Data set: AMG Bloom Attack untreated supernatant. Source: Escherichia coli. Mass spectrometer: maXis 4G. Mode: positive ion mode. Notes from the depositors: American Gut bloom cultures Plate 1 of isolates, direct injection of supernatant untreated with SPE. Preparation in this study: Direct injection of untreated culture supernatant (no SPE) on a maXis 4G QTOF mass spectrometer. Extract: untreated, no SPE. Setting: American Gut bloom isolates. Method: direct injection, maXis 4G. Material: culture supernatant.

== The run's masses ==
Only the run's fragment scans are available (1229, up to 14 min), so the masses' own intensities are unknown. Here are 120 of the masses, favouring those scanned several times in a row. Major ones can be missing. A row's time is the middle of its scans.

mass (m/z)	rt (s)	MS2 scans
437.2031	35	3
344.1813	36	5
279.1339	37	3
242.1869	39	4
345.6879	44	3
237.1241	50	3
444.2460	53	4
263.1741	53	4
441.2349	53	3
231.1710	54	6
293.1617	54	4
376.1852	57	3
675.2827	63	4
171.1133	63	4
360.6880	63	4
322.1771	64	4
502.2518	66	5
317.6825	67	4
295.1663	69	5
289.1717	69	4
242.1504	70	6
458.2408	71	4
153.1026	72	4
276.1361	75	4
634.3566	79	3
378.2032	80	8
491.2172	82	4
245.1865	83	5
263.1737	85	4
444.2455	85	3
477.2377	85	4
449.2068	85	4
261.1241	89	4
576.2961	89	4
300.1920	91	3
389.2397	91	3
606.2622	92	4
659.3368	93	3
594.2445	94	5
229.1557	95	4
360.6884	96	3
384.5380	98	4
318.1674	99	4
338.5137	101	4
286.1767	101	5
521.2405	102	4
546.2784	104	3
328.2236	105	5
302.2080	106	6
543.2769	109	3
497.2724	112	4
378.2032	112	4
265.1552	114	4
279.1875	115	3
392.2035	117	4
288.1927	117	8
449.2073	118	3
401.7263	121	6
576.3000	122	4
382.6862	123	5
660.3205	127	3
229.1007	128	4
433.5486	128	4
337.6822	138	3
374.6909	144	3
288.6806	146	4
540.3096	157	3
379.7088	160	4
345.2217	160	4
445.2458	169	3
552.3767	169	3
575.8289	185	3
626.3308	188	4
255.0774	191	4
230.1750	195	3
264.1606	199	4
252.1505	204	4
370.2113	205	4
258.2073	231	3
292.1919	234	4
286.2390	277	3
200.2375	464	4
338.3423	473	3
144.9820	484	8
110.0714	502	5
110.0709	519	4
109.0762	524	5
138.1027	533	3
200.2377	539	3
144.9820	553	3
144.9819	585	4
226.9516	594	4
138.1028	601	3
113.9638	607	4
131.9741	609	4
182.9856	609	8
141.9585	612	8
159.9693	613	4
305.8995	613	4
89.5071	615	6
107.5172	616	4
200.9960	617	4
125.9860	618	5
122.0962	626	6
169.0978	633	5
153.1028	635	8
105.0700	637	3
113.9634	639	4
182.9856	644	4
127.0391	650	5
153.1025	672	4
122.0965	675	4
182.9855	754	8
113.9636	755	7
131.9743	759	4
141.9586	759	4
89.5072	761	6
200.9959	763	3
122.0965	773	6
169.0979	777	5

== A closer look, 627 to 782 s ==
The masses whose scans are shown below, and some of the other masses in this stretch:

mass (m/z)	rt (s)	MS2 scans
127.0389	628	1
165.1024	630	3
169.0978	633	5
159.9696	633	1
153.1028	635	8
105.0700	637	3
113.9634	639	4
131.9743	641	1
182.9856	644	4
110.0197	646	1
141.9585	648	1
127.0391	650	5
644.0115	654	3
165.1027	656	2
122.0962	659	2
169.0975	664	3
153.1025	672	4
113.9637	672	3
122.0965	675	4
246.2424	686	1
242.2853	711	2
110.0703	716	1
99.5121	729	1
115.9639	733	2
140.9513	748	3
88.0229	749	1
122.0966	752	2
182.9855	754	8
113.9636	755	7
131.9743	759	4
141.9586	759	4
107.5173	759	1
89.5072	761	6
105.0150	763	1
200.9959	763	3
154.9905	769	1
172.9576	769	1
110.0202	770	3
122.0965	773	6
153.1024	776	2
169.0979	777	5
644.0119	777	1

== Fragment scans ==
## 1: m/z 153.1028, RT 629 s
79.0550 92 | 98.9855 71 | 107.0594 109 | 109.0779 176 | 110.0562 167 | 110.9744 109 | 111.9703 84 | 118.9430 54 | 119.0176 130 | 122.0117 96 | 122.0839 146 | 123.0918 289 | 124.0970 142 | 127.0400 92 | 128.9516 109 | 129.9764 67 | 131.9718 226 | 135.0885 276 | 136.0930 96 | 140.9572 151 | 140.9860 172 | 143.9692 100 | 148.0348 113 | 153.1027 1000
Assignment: Tentative composition C8H13N2O+.

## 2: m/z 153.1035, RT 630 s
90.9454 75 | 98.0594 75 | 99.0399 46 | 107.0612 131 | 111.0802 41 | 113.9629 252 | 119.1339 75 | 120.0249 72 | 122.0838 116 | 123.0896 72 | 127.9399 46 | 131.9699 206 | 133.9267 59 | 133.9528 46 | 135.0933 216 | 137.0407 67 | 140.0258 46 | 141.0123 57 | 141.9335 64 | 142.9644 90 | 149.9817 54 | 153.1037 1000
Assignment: The ion is C8H13N2O+. A better scan would help confirm this.

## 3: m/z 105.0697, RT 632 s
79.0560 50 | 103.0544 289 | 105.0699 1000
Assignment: The ion is C8H9+.

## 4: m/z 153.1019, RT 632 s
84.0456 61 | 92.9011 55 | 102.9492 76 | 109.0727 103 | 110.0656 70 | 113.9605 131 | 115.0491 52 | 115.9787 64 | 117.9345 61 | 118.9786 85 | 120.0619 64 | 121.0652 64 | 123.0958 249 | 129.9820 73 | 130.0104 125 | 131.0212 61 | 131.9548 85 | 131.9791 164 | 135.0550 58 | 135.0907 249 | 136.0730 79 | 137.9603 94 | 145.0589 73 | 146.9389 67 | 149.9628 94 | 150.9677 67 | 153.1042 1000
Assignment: Precursor loses H2O to 135.0907. Fragments with one fitting formula: 121.0652 C8H9O+. No formula scored well. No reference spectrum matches.

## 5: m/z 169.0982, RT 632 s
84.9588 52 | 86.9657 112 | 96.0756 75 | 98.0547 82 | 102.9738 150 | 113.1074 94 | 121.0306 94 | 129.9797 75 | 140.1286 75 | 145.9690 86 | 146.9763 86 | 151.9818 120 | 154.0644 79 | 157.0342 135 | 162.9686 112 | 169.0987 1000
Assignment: Tentative composition C8H13N2O2+. A better scan would help confirm this.

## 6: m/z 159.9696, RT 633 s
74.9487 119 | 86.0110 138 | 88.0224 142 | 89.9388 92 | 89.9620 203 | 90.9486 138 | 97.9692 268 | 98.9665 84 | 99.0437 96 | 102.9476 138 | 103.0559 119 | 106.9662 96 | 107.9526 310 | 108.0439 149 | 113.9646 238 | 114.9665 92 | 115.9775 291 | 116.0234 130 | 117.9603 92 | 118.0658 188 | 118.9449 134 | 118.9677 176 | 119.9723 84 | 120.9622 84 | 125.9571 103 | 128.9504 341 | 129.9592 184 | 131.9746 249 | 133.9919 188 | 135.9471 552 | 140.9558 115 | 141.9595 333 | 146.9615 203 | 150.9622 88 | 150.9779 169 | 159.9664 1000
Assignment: Precursor loses H2O to 141.9595, CO to 131.9746, CH2O to 129.9592, CH2O2 to 113.9646. No formula scored well. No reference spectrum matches.

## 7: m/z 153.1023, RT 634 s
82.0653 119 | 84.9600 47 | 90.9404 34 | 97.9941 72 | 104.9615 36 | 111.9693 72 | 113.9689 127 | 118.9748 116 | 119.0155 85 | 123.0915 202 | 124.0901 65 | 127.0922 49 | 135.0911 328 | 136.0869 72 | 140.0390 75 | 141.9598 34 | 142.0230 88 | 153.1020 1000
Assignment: Likely formula C8H12N2O ([M+H]+, ion C8H13N2O+).

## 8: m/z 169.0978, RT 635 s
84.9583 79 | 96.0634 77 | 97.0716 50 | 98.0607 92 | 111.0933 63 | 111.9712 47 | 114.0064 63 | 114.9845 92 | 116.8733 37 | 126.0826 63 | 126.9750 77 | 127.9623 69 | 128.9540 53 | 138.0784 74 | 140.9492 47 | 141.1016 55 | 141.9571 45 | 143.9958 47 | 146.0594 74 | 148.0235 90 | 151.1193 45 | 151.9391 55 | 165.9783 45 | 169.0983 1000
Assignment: Likely formula C8H12N2O2 ([M+H]+, ion C8H13N2O2+).

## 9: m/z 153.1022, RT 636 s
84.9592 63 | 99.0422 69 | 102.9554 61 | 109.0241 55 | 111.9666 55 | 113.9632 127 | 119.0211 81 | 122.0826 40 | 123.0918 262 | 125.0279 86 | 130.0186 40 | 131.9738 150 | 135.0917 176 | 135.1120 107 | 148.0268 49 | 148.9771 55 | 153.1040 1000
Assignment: Precursor loses H2O to 135.0917, CH2O to 123.0918. Fragments with one fitting formula: 135.0917 C8H11N2+, 123.0918 C7H11N2+. No formula scored well. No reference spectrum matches.

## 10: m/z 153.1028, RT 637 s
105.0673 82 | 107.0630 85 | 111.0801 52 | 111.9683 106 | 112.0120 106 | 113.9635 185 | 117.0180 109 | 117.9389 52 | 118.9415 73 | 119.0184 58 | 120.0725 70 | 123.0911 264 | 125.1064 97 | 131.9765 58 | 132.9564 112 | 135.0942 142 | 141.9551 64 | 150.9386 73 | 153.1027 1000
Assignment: Likely formula C8H12N2O ([M+H]+, ion C8H13N2O+).

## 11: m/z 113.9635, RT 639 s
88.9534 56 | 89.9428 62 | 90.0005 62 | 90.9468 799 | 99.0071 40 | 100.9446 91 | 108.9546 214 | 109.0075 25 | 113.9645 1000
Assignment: Reads as inorganic or metal-containing ion.

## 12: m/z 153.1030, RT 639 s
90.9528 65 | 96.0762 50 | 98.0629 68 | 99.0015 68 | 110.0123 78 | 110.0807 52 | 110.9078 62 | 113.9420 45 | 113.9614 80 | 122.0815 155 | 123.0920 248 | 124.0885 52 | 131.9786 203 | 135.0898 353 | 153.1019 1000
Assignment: The ion is C8H13N2O+. A better scan would help confirm this.

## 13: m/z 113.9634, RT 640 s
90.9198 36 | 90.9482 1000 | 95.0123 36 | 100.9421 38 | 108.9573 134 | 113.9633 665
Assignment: Likely iron adduct ion: FeC2H4NO+. A better scan would help confirm this.

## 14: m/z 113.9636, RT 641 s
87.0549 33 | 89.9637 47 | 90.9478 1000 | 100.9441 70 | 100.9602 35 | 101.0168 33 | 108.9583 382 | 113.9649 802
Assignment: Reads as inorganic or metal-containing ion.

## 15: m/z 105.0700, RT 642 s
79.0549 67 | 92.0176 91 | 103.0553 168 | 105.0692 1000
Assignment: The ion is C8H9+.

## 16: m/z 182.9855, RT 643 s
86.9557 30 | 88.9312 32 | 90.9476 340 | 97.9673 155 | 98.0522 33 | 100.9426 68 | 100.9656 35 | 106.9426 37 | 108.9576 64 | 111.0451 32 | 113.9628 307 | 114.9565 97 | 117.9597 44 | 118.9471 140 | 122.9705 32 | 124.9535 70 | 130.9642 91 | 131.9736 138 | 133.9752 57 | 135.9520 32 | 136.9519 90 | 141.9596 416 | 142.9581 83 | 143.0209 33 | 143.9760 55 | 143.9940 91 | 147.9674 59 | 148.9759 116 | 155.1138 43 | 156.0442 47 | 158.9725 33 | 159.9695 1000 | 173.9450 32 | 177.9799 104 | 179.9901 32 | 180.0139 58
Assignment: Reads as inorganic or metal-containing ion.

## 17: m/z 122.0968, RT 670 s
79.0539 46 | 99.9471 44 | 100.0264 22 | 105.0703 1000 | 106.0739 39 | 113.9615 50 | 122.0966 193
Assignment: The ion is C8H12N+. Likely class: Benzene and substituted derivatives.
Peak assignments:
79.0539 C6H7+ loss of C2H5N
105.0703 C8H9+ loss of NH3
122.0966 precursor

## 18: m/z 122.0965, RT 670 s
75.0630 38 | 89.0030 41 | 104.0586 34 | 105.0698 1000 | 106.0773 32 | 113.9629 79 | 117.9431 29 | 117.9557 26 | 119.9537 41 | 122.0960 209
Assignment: The ion is C8H12N+. Likely class: Benzene and substituted derivatives.
Peak assignments:
105.0698 C8H9+ loss of NH3
122.0960 precursor

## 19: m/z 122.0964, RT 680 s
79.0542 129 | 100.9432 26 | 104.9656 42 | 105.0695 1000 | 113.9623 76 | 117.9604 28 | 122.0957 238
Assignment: The ion is C8H12N+. Likely class: Benzene and substituted derivatives.
Peak assignments:
79.0542 C6H7+ loss of C2H5N
105.0695 C8H9+ loss of NH3
122.0957 precursor

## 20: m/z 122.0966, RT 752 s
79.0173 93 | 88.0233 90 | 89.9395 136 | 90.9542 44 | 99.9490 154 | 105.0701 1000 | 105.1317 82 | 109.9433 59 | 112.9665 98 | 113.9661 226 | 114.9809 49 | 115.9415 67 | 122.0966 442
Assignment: The ion is C8H12N+. Likely class: Benzene and substituted derivatives.
Peak assignments:
105.0701 C8H9+ loss of NH3
122.0966 precursor

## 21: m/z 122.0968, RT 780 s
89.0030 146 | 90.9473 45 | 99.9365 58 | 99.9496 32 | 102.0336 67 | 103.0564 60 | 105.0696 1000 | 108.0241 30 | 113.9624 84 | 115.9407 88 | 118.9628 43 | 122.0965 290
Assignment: The ion is C8H12N+. Likely class: Benzene and substituted derivatives.
Peak assignments:
105.0696 C8H9+ loss of NH3
122.0965 precursor

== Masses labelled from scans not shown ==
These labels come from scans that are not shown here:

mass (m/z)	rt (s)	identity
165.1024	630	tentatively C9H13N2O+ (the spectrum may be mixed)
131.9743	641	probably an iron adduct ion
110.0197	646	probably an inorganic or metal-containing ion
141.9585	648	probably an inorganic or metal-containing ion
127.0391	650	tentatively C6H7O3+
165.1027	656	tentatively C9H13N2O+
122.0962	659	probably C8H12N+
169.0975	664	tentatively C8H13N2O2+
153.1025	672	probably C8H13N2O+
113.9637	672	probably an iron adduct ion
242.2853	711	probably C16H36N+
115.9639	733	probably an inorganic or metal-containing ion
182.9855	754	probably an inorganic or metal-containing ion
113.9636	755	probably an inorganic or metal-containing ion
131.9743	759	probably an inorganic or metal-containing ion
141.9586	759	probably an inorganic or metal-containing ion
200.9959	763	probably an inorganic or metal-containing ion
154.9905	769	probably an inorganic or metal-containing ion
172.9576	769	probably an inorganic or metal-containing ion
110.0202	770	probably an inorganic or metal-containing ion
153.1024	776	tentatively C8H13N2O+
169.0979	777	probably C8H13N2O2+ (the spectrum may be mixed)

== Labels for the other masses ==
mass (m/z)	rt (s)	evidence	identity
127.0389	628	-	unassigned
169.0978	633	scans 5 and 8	probably C8H12N2O2 [M+H]+
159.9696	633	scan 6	unassigned
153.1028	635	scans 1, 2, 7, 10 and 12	probably C8H12N2O [M+H]+
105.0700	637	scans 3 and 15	probably C8H9+
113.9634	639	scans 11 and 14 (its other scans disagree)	probably an inorganic or metal-containing ion
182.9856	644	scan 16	probably an inorganic or metal-containing ion
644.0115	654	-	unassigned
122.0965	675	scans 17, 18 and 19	C8H12N+
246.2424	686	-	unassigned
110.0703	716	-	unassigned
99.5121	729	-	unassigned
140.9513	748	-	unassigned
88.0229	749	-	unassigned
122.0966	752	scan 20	C8H12N+
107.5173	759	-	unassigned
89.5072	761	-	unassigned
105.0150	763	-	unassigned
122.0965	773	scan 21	C8H12N+
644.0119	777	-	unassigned